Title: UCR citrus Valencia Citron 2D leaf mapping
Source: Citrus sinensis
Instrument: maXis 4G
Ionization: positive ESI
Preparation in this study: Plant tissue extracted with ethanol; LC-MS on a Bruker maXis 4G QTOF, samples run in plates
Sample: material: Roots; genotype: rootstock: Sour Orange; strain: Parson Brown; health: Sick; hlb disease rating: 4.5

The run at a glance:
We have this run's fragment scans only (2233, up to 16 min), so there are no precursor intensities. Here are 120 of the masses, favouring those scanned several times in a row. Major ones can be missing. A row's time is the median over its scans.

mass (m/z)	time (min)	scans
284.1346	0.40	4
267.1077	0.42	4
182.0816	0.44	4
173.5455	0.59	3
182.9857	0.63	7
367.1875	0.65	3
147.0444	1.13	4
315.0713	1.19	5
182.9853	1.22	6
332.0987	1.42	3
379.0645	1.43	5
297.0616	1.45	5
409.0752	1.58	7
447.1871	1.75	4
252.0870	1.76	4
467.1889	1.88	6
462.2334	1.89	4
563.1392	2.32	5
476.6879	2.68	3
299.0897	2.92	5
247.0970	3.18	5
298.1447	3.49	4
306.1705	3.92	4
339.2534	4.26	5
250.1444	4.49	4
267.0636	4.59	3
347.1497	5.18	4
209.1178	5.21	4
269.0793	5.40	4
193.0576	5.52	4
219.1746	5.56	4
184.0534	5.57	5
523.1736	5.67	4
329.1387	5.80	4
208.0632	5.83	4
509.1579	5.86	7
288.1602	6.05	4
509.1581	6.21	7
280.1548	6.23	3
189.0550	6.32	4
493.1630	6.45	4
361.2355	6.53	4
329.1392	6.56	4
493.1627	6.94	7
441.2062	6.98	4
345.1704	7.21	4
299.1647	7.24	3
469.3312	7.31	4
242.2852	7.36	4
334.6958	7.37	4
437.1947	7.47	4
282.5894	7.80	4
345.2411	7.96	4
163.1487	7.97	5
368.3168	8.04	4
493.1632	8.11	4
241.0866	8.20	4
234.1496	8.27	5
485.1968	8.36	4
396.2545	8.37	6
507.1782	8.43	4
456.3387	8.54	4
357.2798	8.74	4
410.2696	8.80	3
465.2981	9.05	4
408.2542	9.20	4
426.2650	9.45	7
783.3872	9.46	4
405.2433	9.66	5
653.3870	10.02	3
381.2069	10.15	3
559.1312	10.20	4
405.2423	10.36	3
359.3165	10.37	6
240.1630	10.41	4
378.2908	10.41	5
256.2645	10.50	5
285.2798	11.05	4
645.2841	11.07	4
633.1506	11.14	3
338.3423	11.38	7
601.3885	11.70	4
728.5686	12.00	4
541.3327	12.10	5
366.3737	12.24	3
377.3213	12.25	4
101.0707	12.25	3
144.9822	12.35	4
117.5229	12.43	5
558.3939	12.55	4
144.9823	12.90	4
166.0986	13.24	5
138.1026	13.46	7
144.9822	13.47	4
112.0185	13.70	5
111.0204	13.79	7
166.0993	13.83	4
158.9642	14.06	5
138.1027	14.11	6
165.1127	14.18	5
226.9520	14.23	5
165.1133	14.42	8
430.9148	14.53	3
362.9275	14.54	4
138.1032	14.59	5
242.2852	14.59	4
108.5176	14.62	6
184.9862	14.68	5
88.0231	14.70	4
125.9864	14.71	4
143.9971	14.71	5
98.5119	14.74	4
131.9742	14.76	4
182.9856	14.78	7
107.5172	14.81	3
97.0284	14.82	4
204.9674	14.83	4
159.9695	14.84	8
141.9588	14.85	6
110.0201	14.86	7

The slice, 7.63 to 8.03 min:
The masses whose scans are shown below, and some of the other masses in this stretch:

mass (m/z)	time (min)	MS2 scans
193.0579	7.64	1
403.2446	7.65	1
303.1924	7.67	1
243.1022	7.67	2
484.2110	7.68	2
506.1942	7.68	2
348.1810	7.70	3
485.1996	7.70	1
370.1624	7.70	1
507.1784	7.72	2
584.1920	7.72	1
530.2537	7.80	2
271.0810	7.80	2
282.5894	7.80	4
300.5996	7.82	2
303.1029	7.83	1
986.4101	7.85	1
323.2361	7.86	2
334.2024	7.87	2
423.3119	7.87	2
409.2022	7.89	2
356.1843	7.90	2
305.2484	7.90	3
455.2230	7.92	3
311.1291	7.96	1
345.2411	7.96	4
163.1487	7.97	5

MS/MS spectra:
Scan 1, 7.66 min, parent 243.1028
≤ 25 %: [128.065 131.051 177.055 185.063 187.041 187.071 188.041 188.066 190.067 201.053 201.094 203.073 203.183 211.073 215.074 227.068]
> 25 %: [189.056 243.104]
Ion formula probably C15H15O3+.

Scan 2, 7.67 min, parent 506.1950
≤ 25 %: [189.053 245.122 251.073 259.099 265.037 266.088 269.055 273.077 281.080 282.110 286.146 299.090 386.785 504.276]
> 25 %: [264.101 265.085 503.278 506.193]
Ion formula probably C30H29NNaO5+. Another ion of the same compound would help confirm this. Estimated probability 0.77.
Fragment ions: 251.073 C16H11O3+ | 259.099 C15H15O4+ | 273.077 C15H13O5+ | 282.110 C15H17NNaO3+ | 286.146 C17H20NO3+ | 506.193 precursor

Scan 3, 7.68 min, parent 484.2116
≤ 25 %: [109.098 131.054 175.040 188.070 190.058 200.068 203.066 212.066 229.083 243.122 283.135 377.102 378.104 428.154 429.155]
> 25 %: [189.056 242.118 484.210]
Ion formula probably C30H30NO5+. Estimated probability 0.79.
Fragment ions: 189.056 C11H9O3+ | 242.118 C15H16NO2+ | 283.135 C18H19O3+ | 428.154 C26H22NO5+ (loss of C4H8) | 484.210 precursor

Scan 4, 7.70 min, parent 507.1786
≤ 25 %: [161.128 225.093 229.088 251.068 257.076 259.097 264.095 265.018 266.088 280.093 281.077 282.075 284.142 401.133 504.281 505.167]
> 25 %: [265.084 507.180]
Ion formula probably C30H28NaO6+. A better scan would help confirm this. Estimated probability 0.84.
Fragment ions: 265.084 C15H14NaO3+ | 507.180 precursor

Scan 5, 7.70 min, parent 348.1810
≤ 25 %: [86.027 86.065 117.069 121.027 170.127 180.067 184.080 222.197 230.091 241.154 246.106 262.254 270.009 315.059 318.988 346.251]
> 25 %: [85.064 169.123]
C19H26NO5+; most likely C19H25NO5 as [M+H]+. No structure assigned. Estimated probability 0.70.
Fragment ions: 85.064 C5H9O+ | 117.069 C9H9+ | 121.027 C7H5O2+ | 169.123 C10H17O2+ | 180.067 C9H10NO3+

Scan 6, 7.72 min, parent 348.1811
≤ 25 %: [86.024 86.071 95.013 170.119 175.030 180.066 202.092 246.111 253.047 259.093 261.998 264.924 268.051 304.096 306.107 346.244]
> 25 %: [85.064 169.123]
Ion formula probably C19H26NO5+. Estimated probability 0.85.
Fragment ions: 85.064 C5H9O+ | 86.024 C3H4NO2+ | 95.013 C5H3O2+ | 169.123 C10H17O2+ | 170.119 C9H16NO2+ | 180.066 C9H10NO3+ | 246.111 C14H16NO3+

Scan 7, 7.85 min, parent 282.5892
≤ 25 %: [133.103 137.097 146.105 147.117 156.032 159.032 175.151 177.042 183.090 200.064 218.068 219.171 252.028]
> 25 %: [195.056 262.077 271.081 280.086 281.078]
Unassigned.

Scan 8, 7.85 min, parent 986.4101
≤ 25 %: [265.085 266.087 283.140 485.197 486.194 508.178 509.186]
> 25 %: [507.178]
Ion formula probably C60H60NO12+. Another ion of the same compound would help confirm this. Estimated probability 0.68.
Fragment ions: 265.085 C17H13O3+ | 485.197 C30H29O6+ | 508.178 C31H26NO6+

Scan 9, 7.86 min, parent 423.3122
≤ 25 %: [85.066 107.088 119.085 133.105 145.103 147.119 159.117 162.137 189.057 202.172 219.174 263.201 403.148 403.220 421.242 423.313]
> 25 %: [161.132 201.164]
Ion formula probably C25H43O5+. Estimated probability 0.68.
Fragment ions: 85.066 C5H9O+ | 159.117 C12H15+ | 161.132 C12H17+ | 189.057 C11H9O3+ | 201.164 C15H21+ | 219.174 C15H23O+ | 263.201 C17H27O2+ | 423.313 precursor

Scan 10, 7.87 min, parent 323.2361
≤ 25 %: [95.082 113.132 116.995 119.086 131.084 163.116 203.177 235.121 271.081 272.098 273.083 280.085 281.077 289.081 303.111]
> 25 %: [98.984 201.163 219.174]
Tentatively Bis(2-ethylhexyl) phosphate, CCCCC(CC)COP(=O)(O)OCC(CC)CCCC (C16H35O4P, [M+H]+). Estimated probability 0.53. Class: Organic phosphoric acids and derivatives. A better scan would help confirm this.
Fragment ions: 98.984 H4O4P+ | 113.132 C8H17+ | 119.086 C9H11+ | 201.163 C15H21+ | 219.174 C15H23O+
Chance of each structure for C16H35O4P [M+H]+: Bis(2-ethylhexyl) phosphate, CCCCC(CC)COP(=O)(O)OCC(CC)CCCC, p=53% | not listed, p=47%

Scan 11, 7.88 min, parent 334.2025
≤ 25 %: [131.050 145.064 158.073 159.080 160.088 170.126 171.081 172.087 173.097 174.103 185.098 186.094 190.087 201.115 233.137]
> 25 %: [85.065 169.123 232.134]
C19H28NO4+; most likely C19H27NO4 as [M+H]+. No structure assigned. Estimated probability 0.87.
Fragment ions: 85.065 C5H9O+ | 131.050 C9H7O+ | 145.064 C10H9O+ | 159.080 C11H11O+ | 169.123 C10H17O2+ | 171.081 C12H11O+ | 173.097 C12H13O+ | 190.087 C11H12NO2+ | 232.134 C14H18NO2+

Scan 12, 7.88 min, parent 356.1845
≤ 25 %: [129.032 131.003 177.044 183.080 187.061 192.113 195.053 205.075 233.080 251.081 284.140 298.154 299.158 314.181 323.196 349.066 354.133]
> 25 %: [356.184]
Appears at about the same time as scan 11, and the two masses fit one molecule, C19H27NO4, as [M+H]+ there and [M+Na]+ here. The ion is then C19H27NNaO4+.
Fragment ions: 129.032 C7H6NaO+ | 356.184 precursor

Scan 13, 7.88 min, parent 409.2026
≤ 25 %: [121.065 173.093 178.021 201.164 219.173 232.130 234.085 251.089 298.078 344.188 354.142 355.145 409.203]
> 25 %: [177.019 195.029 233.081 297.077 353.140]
Likely 6,8-Diprenylnaringenin, CC(C)=CCc1c(O)c(CC=C(C)C)c2c(c1O)C(=O)CC(c1ccc(O)cc1)O2 (C25H28O5, [M+H]+). Estimated probability 0.71.
Fragment ions: 121.065 C8H9O+ | 177.019 C9H5O4+ | 195.029 C9H7O5+ | 233.081 C13H13O4+ | 297.077 C17H13O5+ | 353.140 C21H21O5+ (loss of C4H8) | 409.203 precursor
Chance of each structure for C25H28O5 [M+H]+: 6,8-Diprenylnaringenin, CC(C)=CCc1c(O)c(CC=C(C)C)c2c(c1O)C(=O)CC(c1ccc(O)cc1)O2, p=71% | CC(C)=CCc1c(O)c(CC=C(C)C)c2c(c1O)C(=O)C(c1ccc(O)cc1)CO2, p=6% | not listed, p=23%

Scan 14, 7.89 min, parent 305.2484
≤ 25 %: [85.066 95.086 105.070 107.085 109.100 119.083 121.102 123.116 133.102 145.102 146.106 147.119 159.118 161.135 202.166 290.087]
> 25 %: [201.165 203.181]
Composition C20H33O2+; not identified further. Estimated probability 1.00.
Fragment ions: 85.066 C5H9O+ | 95.086 C7H11+ | 105.070 C8H9+ | 107.085 C8H11+ | 109.100 C8H13+ | 121.102 C9H13+ | 123.116 C9H15+ | 133.102 C10H13+ | 145.102 C11H13+ | 159.118 C12H15+ | 201.165 C15H21+ | 203.181 C15H23+

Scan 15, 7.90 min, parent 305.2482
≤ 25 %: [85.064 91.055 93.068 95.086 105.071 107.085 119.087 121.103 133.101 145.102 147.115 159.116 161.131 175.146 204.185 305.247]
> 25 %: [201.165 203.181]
Composition C20H33O2+; not identified further. Estimated probability 1.00.
Fragment ions: 85.064 C5H9O+ | 91.055 C7H7+ | 95.086 C7H11+ | 105.071 C8H9+ | 107.085 C8H11+ | 119.087 C9H11+ | 133.101 C10H13+ | 145.102 C11H13+ | 159.116 C12H15+ | 201.165 C15H21+ | 203.181 C15H23+ | 305.247 precursor

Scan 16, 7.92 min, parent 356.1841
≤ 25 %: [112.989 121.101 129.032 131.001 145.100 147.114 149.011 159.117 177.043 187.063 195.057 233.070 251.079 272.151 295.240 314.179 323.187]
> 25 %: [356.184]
Elutes with scan 11, and together they fit one molecule, C19H27NO4, as [M+H]+ there and [M+Na]+ here. That would make the ion C19H27NNaO4+.

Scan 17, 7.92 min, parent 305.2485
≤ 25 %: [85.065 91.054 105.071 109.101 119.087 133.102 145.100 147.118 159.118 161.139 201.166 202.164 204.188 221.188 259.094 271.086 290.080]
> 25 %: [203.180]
Ion formula probably C20H33O2+. Estimated probability 0.84.
Fragment ions: 85.065 C5H9O+ | 91.054 C7H7+ | 105.071 C8H9+ | 109.101 C8H13+ | 119.087 C9H11+ | 133.102 C10H13+ | 147.118 C11H15+ | 159.118 C12H15+ | 201.166 C15H21+ | 203.180 C15H23+

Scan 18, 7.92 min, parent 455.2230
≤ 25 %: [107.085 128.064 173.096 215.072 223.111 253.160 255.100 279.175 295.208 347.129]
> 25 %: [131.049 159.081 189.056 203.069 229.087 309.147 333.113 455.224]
Candidate ion formulas, none certain: C30H31O4+ 0.17.

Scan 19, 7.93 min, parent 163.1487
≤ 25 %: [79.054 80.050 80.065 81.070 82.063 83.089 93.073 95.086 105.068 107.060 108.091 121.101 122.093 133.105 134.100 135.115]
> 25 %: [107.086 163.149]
Composition C12H19+; not identified further. Estimated probability 1.00.
Fragment ions: 79.054 C6H7+ (loss of C6H12) | 81.070 C6H9+ (loss of C6H10) | 95.086 C7H11+ (loss of C5H8) | 107.086 C8H11+ (loss of C4H8) | 121.101 C9H13+ (loss of C3H6) | 163.149 precursor

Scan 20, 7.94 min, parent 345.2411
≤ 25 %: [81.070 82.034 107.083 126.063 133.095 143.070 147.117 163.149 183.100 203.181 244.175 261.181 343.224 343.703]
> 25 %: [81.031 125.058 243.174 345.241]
C20H34NaO3+; most likely C20H34O3 as [M+Na]+. No structure assigned. Estimated probability 0.84.
Fragment ions: 81.031 C3H6NaO+ | 81.070 C6H9+ | 125.058 C5H10NaO2+ | 143.070 C7H11O3+ | 147.117 C11H15+ | 163.149 C12H19+ | 203.181 C15H23+ | 345.241 precursor
Chance of each structure for C20H34O3 [M+Na]+: CC(C)CC(=O)OC1CC2(C)OC(C)(C)C1CC1C(C)CCC12, p=11% | CC1=CCC2(C)CCC(O)(C(C)C)C2C(OC(=O)CC(C)C)C1, p=5% | CCC(C)C(=O)OC(C)(C)C12CC3CC(C1)C(C(C)(C)O)(C3)C2, p=4% | not listed, p=80%

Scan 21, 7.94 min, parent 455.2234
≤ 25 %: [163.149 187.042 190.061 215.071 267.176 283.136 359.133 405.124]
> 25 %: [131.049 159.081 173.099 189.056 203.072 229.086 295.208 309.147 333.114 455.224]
By mass alone: 163.149 C12H19+.

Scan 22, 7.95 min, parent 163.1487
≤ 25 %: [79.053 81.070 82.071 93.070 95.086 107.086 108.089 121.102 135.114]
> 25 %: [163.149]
Composition C12H19+; not identified further. Estimated probability 1.00.
Fragment ions: 81.070 C6H9+ (loss of C6H10) | 93.070 C7H9+ (loss of C5H10) | 95.086 C7H11+ (loss of C5H8) | 107.086 C8H11+ (loss of C4H8) | 121.102 C9H13+ (loss of C3H6) | 163.149 precursor

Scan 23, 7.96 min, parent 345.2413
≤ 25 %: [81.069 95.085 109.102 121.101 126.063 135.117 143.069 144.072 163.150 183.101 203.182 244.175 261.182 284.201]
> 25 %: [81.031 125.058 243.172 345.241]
C20H34NaO3+; most likely C20H34O3 as [M+Na]+. No structure assigned. Estimated probability 0.85.
Fragment ions: 81.031 C3H6NaO+ | 81.069 C6H9+ | 95.085 C7H11+ | 121.101 C9H13+ | 125.058 C5H10NaO2+ | 135.117 C10H15+ | 143.069 C5H12NaO3+ | 243.172 C15H24NaO+ | 261.182 C15H26NaO2+ (loss of C5H8O) | 345.241 precursor
Chance of each structure for C20H34O3 [M+Na]+: CC(C)CC(=O)OC1CC2(C)OC(C)(C)C1CC1C(C)CCC12, p=11% | CC1=CCC2(C)CCC(O)(C(C)C)C2C(OC(=O)CC(C)C)C1, p=5% | CCC(C)C(=O)OC(C)(C)C12CC3CC(C1)C(C(C)(C)O)(C3)C2, p=4% | not listed, p=80%

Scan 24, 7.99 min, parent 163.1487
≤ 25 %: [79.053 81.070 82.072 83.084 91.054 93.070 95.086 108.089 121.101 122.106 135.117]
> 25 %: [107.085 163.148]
Composition C12H19+; not identified further. Estimated probability 1.00.
Fragment ions: 79.053 C6H7+ (loss of C6H12) | 81.070 C6H9+ (loss of C6H10) | 93.070 C7H9+ (loss of C5H10) | 95.086 C7H11+ (loss of C5H8) | 107.085 C8H11+ (loss of C4H8) | 121.101 C9H13+ (loss of C3H6) | 135.117 C10H15+ (loss of C2H4) | 163.148 precursor

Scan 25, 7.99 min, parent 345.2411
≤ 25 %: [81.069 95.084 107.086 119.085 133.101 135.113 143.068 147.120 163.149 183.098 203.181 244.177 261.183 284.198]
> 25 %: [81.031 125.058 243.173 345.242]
C20H34NaO3+; most likely C20H34O3 as [M+Na]+. No structure assigned. Estimated probability 0.85.
Fragment ions: 81.031 C3H6NaO+ | 107.086 C8H11+ | 119.085 C9H11+ | 125.058 C5H10NaO2+ | 143.068 C5H12NaO3+ | 163.149 C12H19+ | 183.098 C8H16NaO3+ | 203.181 C15H23+ | 243.173 C15H24NaO+ | 261.183 C15H26NaO2+ (loss of C5H8O) | 345.242 precursor
Chance of each structure for C20H34O3 [M+Na]+: CC(C)CC(=O)OC1CC2(C)OC(C)(C)C1CC1C(C)CCC12, p=11% | CC1=CCC2(C)CCC(O)(C(C)C)C2C(OC(=O)CC(C)C)C1, p=5% | CCC(C)C(=O)OC(C)(C)C12CC3CC(C1)C(C(C)(C)O)(C3)C2, p=4% | not listed, p=80%

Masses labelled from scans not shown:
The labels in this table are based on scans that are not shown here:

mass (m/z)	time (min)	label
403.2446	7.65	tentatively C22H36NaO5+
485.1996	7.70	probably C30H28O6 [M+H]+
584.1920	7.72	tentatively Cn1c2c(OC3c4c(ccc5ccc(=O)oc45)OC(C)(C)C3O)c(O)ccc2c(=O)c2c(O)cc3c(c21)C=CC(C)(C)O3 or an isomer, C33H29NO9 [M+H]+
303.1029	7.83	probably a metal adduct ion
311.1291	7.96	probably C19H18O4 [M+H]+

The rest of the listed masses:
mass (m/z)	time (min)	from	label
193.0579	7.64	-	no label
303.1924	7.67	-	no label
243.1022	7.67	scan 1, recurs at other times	tentatively C15H15O3+ (perhaps background, or a peak's tail)
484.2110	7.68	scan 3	tentatively C30H30NO5+
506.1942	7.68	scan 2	tentatively C30H29NNaO5+
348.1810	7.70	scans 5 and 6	probably C19H25NO5 [M+H]+
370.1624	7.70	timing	probably [M+Na]+ of the molecule that gives 348.1810 (C19H25NO5)
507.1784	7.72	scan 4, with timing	probably [M+Na]+ of the molecule that gives 485.1996 (C30H28O6)
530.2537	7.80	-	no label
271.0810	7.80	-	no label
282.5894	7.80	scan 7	no label
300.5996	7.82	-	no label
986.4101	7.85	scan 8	tentatively C60H60NO12+
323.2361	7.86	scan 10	tentatively Bis(2-ethylhexyl) phosphate, C16H35O4P [M+H]+, usually a lab contaminant
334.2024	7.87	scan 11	probably C19H27NO4 [M+H]+
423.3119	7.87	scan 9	tentatively C25H43O5+
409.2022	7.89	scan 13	likely 6,8-Diprenylnaringenin, C25H28O5 [M+H]+
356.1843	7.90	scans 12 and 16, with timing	probably [M+Na]+ of the molecule that gives 334.2024 (C19H27NO4)
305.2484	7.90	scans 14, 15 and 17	C20H33O2+
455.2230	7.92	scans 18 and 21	no label
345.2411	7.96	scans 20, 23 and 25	probably C20H34O3 [M+Na]+
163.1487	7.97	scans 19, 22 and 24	C12H19+

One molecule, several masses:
- At 7.70 min, 2 masses probably come from one molecule, C19H25NO5: 348.1810 [M+H]+ and 370.1624 [M+Na]+.
- At 7.70 min, 2 masses probably come from one molecule, C30H28O6: 485.1996 [M+H]+ and 507.1784 [M+Na]+.
- At 7.87 min, 2 masses probably come from one molecule, C19H27NO4: 334.2024 [M+H]+ and 356.1843 [M+Na]+.